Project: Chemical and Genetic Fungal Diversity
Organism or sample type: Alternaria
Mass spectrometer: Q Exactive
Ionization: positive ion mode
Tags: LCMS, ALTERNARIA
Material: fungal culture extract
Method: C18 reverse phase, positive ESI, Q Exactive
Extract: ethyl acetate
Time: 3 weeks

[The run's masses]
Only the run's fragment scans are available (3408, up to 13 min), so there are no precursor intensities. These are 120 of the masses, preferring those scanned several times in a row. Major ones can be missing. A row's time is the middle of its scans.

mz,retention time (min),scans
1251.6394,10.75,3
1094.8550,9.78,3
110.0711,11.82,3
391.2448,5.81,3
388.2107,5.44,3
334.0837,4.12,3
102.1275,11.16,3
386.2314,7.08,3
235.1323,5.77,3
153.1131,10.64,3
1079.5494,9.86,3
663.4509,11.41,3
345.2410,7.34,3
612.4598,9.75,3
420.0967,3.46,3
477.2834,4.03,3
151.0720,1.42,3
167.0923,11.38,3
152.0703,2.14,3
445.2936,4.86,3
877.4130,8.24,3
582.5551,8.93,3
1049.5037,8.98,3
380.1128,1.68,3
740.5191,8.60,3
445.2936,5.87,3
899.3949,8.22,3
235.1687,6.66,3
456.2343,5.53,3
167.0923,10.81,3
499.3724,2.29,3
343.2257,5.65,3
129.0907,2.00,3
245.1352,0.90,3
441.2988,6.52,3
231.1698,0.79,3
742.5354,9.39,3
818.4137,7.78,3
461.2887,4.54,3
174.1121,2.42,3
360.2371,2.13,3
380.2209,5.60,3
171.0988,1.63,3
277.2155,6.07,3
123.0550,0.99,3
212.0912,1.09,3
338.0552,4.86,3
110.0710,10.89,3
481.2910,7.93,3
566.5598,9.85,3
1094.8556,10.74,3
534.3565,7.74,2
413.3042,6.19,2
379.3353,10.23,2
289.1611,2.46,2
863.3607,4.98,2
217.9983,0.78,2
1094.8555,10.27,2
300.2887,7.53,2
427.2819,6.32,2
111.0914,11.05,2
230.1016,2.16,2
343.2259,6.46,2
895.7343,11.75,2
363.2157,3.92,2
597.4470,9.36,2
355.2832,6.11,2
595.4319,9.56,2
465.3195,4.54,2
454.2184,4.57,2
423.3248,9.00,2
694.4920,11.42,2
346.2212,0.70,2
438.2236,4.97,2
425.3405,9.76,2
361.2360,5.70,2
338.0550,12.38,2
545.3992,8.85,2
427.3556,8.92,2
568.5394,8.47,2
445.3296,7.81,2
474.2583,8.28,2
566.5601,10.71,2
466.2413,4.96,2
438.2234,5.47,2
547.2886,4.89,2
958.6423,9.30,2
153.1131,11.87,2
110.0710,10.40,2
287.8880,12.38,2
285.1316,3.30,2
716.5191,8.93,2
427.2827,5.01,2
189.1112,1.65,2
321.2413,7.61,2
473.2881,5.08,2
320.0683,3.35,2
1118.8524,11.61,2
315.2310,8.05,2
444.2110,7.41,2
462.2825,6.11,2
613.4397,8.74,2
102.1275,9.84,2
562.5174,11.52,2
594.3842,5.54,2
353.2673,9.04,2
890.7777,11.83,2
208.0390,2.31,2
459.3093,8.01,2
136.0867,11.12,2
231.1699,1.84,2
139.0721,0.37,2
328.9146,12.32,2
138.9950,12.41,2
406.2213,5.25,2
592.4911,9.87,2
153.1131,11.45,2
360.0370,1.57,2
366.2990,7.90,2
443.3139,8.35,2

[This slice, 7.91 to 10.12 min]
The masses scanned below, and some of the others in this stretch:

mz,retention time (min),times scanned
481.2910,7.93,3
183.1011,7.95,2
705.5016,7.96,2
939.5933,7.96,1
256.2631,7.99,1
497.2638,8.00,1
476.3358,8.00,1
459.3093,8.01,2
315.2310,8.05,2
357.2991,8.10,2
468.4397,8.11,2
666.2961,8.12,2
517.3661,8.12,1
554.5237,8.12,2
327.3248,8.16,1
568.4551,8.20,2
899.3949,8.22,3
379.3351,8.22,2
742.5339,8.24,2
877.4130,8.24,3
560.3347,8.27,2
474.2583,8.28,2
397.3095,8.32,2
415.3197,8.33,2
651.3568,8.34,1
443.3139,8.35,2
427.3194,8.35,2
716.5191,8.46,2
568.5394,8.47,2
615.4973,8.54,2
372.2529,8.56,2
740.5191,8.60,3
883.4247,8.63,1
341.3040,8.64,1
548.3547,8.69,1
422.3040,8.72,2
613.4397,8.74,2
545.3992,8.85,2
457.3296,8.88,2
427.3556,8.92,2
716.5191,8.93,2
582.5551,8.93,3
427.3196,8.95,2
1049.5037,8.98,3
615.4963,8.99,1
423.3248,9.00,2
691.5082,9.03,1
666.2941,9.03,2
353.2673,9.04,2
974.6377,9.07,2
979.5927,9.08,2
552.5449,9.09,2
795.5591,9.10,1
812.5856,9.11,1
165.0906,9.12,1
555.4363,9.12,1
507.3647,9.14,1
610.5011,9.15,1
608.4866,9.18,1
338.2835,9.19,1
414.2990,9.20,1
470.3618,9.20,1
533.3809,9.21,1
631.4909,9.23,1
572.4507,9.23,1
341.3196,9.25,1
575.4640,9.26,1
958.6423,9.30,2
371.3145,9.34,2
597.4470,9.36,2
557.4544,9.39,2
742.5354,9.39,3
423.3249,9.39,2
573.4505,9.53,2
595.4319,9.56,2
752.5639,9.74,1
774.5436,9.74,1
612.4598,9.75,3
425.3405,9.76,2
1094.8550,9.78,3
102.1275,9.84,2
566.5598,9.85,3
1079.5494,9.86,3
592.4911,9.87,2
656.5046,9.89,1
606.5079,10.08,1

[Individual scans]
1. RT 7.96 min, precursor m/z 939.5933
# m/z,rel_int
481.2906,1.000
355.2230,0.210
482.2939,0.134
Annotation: C56H84NaO10+; most likely C28H42O5 as [2M+Na]+. No structure assigned. Estimated probability 0.78. Class: Prenol lipids. Another ion of the same compound would help confirm this.
Peak formulas, by exact mass:
  355.2230 C21H32NaO3+
  481.2906 C28H42NaO5+

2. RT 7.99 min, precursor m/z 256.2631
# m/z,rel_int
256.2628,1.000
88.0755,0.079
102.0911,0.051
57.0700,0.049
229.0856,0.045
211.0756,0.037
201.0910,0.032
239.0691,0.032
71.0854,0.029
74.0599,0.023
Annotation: Tentatively Palmitamide, CCCCCCCCCCCCCCCC(N)=O or a related isomer (C16H33NO, [M+H]+). Estimated probability 0.56. Class: Fatty Acyls.
Peak formulas, by exact mass:
  57.0700 C4H9+ (C12H25NO lost)
  71.0854 C5H11+ (C11H23NO lost)
  74.0599 C3H8NO+ (C13H26 lost)
  88.0755 C4H10NO+ (C12H24 lost)
  102.0911 C5H12NO+ (C11H22 lost)
  256.2628 C16H34NO+ (precursor)

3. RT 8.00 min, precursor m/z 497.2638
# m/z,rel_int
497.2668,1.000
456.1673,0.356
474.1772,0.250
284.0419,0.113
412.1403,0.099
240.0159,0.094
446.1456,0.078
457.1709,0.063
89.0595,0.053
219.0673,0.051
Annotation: Elutes with scan 1, and together they fit one molecule, C28H42O5, as [2M+Na]+ there and [M+K]+ here. Without that clue: Small ions: 89.0595 C4H9O2+. No formula scored well. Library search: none.

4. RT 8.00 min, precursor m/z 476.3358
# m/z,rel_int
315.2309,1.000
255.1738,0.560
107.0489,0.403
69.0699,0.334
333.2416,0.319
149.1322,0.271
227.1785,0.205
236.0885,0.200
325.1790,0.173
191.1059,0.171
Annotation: Comes out with scan 1, and together they fit one molecule, C28H42O5, as [2M+Na]+ there and [M+NH4]+ here. So this ion is probably C28H46NO5+.
Peak formulas, by exact mass:
  69.0699 C5H9+
  107.0489 C7H7O+
  149.1322 C11H17+
  191.1059 C12H15O2+
  227.1785 C17H23+
  255.1738 C18H23O+
  315.2309 C21H31O2+ (C7H15NO3 lost)
  333.2416 C21H33O3+ (C7H13NO2 lost)

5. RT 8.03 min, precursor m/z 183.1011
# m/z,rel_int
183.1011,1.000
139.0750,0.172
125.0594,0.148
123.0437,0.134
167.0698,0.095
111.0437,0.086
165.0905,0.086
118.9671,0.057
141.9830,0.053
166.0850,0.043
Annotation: C10H15O3+; most likely C10H14O3 as [M+H]+. No structure assigned. Estimated probability 0.86.
Peak formulas, by exact mass:
  111.0437 C6H7O2+ (C4H8O lost)
  123.0437 C7H7O2+ (C3H8O lost)
  125.0594 C7H9O2+ (C3H6O lost)
  139.0750 C8H11O2+ (C2H4O lost)
  165.0905 C10H13O2+ (H2O lost)
  167.0698 C9H11O3+ (CH4 lost)
  183.1011 C10H15O3+ (precursor)

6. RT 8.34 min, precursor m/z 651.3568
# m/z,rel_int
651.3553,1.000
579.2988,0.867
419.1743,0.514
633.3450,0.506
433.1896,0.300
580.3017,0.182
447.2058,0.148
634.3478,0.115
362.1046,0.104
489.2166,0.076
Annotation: The ion is best explained as C31H55O14+.
Peak formulas, by exact mass:
  419.1743 C15H31O13+
  433.1896 C16H33O13+
  447.2058 C17H35O13+
  489.2166 C19H37O14+ (C12H18 lost)
  579.2988 C27H47O13+ (C4H8O lost)
  633.3450 C31H53O13+ (H2O lost)
  651.3553 C31H55O14+ (precursor)

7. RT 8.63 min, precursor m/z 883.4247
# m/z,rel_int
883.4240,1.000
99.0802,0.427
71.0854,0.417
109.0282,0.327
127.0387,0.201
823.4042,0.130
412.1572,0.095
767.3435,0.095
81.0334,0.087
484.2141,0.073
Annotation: C42H68NaO18+; most likely C42H68O18 as [M+Na]+. No structure assigned. Estimated probability 0.92.
Peak formulas, by exact mass:
  71.0854 C5H11+
  81.0334 C5H5O+
  99.0802 C6H11O+
  109.0282 C6H5O2+
  127.0387 C6H7O3+
  767.3435 C36H56NaO16+ (C6H12O2 lost)
  823.4042 C40H64NaO16+ (C2H4O2 lost)
  883.4240 C42H68NaO18+ (precursor)

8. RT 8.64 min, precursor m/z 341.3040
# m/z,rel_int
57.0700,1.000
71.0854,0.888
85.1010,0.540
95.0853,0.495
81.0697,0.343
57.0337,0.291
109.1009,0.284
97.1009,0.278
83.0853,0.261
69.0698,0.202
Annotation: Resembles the [M+H-H2O]+ spectrum of MG 14:0 (m/z 285.2424); the precursor differs by +C4H8. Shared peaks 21, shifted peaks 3. That gives C21H41O3+. Most simply C4H8 more (longer chain), position undetermined.
Peak formulas, by exact mass:
  57.0337 C3H5O+
  57.0700 C4H9+
  69.0698 C5H9+
  71.0854 C5H11+
  81.0697 C6H9+
  83.0853 C6H11+
  85.1010 C6H13+
  95.0853 C7H11+
  97.1009 C7H13+
  109.1009 C8H13+

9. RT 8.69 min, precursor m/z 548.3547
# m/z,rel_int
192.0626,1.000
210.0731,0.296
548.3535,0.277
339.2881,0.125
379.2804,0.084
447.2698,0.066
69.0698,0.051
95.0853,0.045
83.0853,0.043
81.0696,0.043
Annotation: C29H51NNaO7+; most likely C29H51NO7 as [M+Na]+. No structure assigned. Estimated probability 0.94.
Peak formulas, by exact mass:
  69.0698 C5H9+
  81.0696 C6H9+
  83.0853 C6H11+
  95.0853 C7H11+
  192.0626 C8H11NNaO3+
  210.0731 C8H13NNaO4+
  339.2881 C21H39O3+
  379.2804 C21H40NaO4+ (C8H11NO3 lost)
  447.2698 C24H40NaO6+ (C5H11NO lost)
  548.3535 C29H51NNaO7+ (precursor)

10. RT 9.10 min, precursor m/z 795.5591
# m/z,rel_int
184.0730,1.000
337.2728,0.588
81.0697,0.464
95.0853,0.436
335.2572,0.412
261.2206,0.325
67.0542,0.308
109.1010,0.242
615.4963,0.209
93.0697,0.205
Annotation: Tentative composition C42H81N2NaO8P+. Another ion of the same compound would help confirm this. Estimated probability 0.87.
Peak formulas, by exact mass:
  67.0542 C5H7+
  81.0697 C6H9+
  93.0697 C7H9+
  95.0853 C7H11+
  109.1010 C8H13+
  261.2206 C18H29O+

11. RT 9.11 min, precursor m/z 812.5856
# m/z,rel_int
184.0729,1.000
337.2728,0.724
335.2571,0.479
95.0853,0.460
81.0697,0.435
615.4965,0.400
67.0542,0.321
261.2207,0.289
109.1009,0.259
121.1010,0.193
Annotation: Small ions: 121.1010 C9H13+, 109.1009 C8H13+, 95.0853 C7H11+, 81.0697 C6H9+, 67.0542 C5H7+. No formula scored well. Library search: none.

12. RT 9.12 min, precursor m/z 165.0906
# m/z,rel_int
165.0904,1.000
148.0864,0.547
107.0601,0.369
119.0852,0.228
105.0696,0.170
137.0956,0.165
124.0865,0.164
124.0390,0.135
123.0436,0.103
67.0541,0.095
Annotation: Losses from the precursor: CO to 137.0956, C3H6 to 123.0436, CH2O2 to 119.0852, C2H4O2 to 105.0696. Small ions: 148.0864 C8H10N3+, 137.0956 C9H13O+, 124.0865 C6H10N3+, 123.0436 C7H7O2+, 119.0852 C9H11+, 107.0601 C6H7N2+, 105.0696 C8H9+, 67.0541 C5H7+. No formula scored well. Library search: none.

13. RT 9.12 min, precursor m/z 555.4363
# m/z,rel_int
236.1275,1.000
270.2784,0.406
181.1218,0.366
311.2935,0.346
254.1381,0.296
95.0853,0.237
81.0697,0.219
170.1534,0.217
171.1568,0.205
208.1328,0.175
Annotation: Tentative composition C34H60NaO4+. Another ion of the same compound would help confirm this.

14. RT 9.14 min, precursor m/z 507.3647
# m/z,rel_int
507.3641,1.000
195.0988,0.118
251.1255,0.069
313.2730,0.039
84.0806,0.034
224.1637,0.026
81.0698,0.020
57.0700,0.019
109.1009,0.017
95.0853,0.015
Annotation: Small ions: 109.1009 C8H13+, 95.0853 C7H11+, 84.0806 C5H10N+, 81.0698 C6H9+, 57.0700 C4H9+. Often a marker: 84.0806 (lysine or pipecolate immonium); isomers are possible. No formula scored well. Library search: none.

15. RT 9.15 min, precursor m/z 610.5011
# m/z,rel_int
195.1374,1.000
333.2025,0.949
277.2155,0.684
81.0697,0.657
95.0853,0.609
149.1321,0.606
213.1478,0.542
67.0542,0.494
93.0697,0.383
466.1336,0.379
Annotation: C36H68NO6+; most likely C36H64O6 as [M+NH4]+. No structure assigned. A better scan would help confirm this. Estimated probability 0.88.
Peak formulas, by exact mass:
  67.0542 C5H7+
  81.0697 C6H9+
  93.0697 C7H9+
  95.0853 C7H11+
  149.1321 C11H17+
  195.1374 C12H19O2+
  213.1478 C12H21O3+
  277.2155 C18H29O2+

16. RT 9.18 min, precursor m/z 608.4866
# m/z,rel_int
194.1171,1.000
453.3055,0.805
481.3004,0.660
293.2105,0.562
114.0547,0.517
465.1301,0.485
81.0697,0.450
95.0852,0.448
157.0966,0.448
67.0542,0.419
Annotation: Small ions: 157.0966 C7H13N2O2+, 114.0547 C5H8NO2+, 95.0852 C7H11+, 81.0697 C6H9+, 67.0542 C5H7+. No formula scored well. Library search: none.

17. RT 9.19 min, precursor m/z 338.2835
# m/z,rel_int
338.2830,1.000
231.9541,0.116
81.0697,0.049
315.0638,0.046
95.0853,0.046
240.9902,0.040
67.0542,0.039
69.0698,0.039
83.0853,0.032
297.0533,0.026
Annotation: Tentative composition C24H36N+. Another ion of the same compound would help confirm this. Estimated probability 0.54.
Peak formulas, by exact mass:
  67.0542 C5H7+
  69.0698 C5H9+
  81.0697 C6H9+
  83.0853 C6H11+
  95.0853 C7H11+
  338.2830 C24H36N+ (precursor)

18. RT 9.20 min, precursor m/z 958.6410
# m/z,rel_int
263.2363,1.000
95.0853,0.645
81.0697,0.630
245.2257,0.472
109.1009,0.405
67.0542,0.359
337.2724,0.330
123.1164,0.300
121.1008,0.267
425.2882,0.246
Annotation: Small ions: 123.1164 C9H15+, 121.1008 C9H13+, 109.1009 C8H13+, 95.0853 C7H11+, 81.0697 C6H9+, 67.0542 C5H7+. No formula scored well. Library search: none.

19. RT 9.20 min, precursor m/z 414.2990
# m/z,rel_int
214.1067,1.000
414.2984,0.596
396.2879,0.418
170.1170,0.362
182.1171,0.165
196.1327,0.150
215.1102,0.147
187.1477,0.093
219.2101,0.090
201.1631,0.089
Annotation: C26H40NO3+; most likely C26H39NO3 as [M+H]+. No structure assigned.

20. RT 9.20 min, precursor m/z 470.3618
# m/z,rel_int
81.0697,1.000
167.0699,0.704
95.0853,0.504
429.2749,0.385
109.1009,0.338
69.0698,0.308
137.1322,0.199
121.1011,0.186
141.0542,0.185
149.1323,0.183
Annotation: The ion is C30H48NO3+. Estimated probability 1.00. Class: Prenol lipids.
Peak formulas, by exact mass:
  69.0698 C5H9+
  81.0697 C6H9+
  95.0853 C7H11+
  109.1009 C8H13+
  121.1011 C9H13+
  137.1322 C10H17+
  141.0542 C7H9O3+
  149.1323 C11H17+
  167.0699 C9H11O3+

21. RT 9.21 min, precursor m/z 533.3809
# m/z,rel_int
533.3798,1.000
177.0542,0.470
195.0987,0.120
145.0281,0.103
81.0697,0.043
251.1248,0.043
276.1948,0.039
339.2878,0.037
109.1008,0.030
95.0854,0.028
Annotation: C32H53O6+; most likely C32H52O6 as [M+H]+. No structure assigned. A better scan would help confirm this. Estimated probability 0.86.
Peak formulas, by exact mass:
  81.0697 C6H9+
  95.0854 C7H11+
  109.1008 C8H13+
  145.0281 C9H5O2+
  177.0542 C10H9O3+
  339.2878 C21H39O3+ (C11H14O3 lost)
  533.3798 C32H53O6+ (precursor)

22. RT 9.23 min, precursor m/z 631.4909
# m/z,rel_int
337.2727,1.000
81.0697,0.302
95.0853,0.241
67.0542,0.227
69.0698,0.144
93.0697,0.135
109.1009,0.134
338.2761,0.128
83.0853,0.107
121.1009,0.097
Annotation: Tentative composition C39H67O6+. Estimated probability 0.81.
Peak formulas, by exact mass:
  67.0542 C5H7+
  69.0698 C5H9+
  81.0697 C6H9+
  83.0853 C6H11+
  93.0697 C7H9+
  95.0853 C7H11+
  109.1009 C8H13+
  121.1009 C9H13+
  337.2727 C21H37O3+

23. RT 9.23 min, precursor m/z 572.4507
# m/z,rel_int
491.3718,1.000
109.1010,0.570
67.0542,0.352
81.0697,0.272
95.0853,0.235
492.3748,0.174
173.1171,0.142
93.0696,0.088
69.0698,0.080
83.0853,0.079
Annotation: Tentative composition C32H62NO7+. Estimated probability 0.56.
Peak formulas, by exact mass:
  67.0542 C5H7+
  69.0698 C5H9+
  81.0697 C6H9+
  83.0853 C6H11+
  93.0696 C7H9+
  95.0853 C7H11+
  109.1010 C8H13+
  173.1171 C9H17O3+
  491.3718 C30H51O5+

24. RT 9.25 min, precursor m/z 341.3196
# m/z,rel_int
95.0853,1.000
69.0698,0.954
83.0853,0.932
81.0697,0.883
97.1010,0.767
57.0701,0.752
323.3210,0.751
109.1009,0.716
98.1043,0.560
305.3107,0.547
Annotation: The ion is C25H41+. A better scan would help confirm this. Estimated probability 0.95.
Peak formulas, by exact mass:
  57.0701 C4H9+
  69.0698 C5H9+
  81.0697 C6H9+
  83.0853 C6H11+
  95.0853 C7H11+
  97.1010 C7H13+
  109.1009 C8H13+

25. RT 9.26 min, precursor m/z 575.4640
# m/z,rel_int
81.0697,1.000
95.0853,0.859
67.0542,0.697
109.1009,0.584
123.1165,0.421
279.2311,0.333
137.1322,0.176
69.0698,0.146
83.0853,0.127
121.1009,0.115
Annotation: Tentative composition C36H63O5+.
Peak formulas, by exact mass:
  67.0542 C5H7+
  69.0698 C5H9+
  81.0697 C6H9+
  83.0853 C6H11+
  95.0853 C7H11+
  109.1009 C8H13+
  121.1009 C9H13+
  123.1165 C9H15+
  137.1322 C10H17+
  279.2311 C18H31O2+

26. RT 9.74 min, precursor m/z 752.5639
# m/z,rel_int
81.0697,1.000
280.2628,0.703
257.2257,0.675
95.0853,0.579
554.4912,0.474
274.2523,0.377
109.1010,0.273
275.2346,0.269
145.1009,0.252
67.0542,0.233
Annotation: Probably HexCer 37:4;O3, C43H77NO9, as [M+H]+. Estimated probability 0.73.
Peak formulas, by exact mass:
  67.0542 C5H7+
  81.0697 C6H9+
  95.0853 C7H11+
  109.1010 C8H13+
  145.1009 C11H13+
  257.2257 C19H29+
  274.2523 C19H32N+
  280.2628 C18H34NO+
  554.4912 C37H64NO2+ (C6H14O7 lost)

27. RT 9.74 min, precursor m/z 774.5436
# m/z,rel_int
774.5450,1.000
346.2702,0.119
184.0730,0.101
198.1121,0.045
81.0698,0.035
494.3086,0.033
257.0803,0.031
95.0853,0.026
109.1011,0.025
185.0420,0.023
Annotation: Appears at about the same time as scan 26, and together they fit one molecule, C43H77NO9, as [M+H]+ there and [M+Na]+ here. From this scan alone: Level 4: C45H77NO7P+.
Peak formulas, by exact mass:
  81.0698 C6H9+
  95.0853 C7H11+
  109.1011 C8H13+
  184.0730 C5H15NO4P+
  198.1121 C10H16NO3+
  257.0803 C15H13O4+
  774.5450 C45H77NO7P+ (precursor)

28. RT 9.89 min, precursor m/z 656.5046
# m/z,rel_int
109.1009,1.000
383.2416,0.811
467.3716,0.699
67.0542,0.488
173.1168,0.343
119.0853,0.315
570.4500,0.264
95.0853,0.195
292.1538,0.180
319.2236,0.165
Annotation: The ion is C37H70NO8+. Estimated probability 0.93.
Peak formulas, by exact mass:
  67.0542 C5H7+
  95.0853 C7H11+
  109.1009 C8H13+
  119.0853 C9H11+
  173.1168 C9H17O3+
  292.1538 C16H22NO4+
  383.2416 C21H35O6+
  467.3716 C28H51O5+ (C9H19NO3 lost)
  570.4500 C36H60NO4+

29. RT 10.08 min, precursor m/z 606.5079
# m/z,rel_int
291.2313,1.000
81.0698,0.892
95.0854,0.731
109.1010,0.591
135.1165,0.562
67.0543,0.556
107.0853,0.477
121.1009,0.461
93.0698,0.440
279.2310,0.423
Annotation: Tentative composition C37H68NO5+. Estimated probability 0.74.
Peak formulas, by exact mass:
  67.0543 C5H7+
  81.0698 C6H9+
  93.0698 C7H9+
  95.0854 C7H11+
  107.0853 C8H11+
  109.1010 C8H13+
  121.1009 C9H13+
  135.1165 C10H15+
  279.2310 C18H31O2+
  291.2313 C19H31O2+

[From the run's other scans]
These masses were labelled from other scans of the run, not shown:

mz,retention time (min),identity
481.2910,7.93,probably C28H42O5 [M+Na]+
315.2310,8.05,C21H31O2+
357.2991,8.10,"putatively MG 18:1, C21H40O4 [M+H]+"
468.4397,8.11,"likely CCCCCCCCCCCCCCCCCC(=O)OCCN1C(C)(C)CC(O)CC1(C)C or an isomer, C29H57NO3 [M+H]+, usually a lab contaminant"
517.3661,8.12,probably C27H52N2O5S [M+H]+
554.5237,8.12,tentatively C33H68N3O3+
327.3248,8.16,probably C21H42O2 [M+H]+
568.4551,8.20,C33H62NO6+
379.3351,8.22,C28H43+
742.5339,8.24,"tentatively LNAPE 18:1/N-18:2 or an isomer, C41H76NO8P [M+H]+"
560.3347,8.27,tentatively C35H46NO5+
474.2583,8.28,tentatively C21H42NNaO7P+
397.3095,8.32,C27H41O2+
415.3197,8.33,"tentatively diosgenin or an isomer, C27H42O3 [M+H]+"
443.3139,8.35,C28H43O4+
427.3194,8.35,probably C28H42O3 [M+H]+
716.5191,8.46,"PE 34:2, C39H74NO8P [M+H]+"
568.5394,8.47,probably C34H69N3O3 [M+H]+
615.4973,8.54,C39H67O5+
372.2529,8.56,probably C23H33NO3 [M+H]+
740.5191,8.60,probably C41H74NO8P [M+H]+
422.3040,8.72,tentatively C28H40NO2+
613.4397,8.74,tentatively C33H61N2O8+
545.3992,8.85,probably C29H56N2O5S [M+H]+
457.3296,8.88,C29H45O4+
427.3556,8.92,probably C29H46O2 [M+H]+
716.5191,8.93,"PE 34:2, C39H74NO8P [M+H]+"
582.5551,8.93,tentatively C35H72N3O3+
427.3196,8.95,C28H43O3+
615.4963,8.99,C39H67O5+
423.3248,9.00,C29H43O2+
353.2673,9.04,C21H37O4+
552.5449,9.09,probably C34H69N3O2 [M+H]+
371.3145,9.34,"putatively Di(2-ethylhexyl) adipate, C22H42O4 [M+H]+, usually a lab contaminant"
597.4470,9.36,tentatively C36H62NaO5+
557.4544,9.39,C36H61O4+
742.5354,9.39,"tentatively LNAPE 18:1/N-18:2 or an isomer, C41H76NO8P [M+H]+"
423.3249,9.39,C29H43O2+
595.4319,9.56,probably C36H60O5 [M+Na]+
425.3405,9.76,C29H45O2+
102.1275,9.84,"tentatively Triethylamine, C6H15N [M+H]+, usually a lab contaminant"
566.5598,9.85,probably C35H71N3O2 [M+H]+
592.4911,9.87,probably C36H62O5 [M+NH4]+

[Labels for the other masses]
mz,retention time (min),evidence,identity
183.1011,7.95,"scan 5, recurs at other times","probably C10H14O3 [M+H]+ (perhaps background, or a peak's tail)"
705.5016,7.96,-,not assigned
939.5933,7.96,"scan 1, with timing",probably [2M+Na]+ of the molecule that gives 481.2910 (C28H42O5)
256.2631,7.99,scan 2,"tentatively Palmitamide or an isomer, C16H33NO [M+H]+, usually a lab contaminant"
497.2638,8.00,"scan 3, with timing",probably [M+K]+ of the molecule that gives 481.2910 (C28H42O5)
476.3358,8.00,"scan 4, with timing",probably [M+NH4]+ of the molecule that gives 481.2910 (C28H42O5)
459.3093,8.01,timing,probably [M+H]+ of the molecule that gives 481.2910 (C28H42O5)
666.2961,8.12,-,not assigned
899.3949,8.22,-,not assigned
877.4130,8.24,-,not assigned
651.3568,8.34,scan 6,C31H55O14+
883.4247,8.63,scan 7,probably C42H68O18 [M+Na]+
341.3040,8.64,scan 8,C21H41O3+
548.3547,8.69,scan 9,probably C29H51NO7 [M+Na]+
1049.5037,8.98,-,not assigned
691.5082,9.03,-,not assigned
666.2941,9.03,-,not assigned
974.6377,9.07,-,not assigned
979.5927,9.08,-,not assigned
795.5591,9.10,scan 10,tentatively C42H81N2NaO8P+
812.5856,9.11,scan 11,not assigned
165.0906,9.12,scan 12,not assigned
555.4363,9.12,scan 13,tentatively C34H60NaO4+
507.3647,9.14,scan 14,not assigned
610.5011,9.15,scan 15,probably C36H64O6 [M+NH4]+
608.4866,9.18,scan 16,not assigned
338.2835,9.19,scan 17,tentatively C24H36N+
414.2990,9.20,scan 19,probably C26H39NO3 [M+H]+
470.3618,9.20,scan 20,C30H48NO3+
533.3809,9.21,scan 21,probably C32H52O6 [M+H]+
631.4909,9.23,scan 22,tentatively C39H67O6+
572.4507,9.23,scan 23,tentatively C32H62NO7+
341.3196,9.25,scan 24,probably C25H41+
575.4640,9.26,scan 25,tentatively C36H63O5+
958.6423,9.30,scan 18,not assigned
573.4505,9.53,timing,probably [M+H]+ of the molecule that gives 595.4319 (C36H60O5)
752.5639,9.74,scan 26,"likely HexCer 37:4;O3, C43H77NO9 [M+H]+"
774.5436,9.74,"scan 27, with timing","C45H77NO7P+, though it may just be [M+Na]+ of the molecule that gives 752.5639 (likely HexCer 37:4;O3)"
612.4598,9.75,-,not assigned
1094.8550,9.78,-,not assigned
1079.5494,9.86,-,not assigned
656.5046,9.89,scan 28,C37H70NO8+
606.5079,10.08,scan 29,tentatively C37H68NO5+

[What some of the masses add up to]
- At 7.93 min, 5 masses probably come from one molecule, C28H42O5: 481.2910 [M+Na]+, 459.3093 [M+H]+, 476.3358 [M+NH4]+, 497.2638 [M+K]+ and 939.5933 [2M+Na]+.
- At 9.56 min, 2 masses probably come from one molecule, C36H60O5: 595.4319 [M+Na]+ and 573.4505 [M+H]+.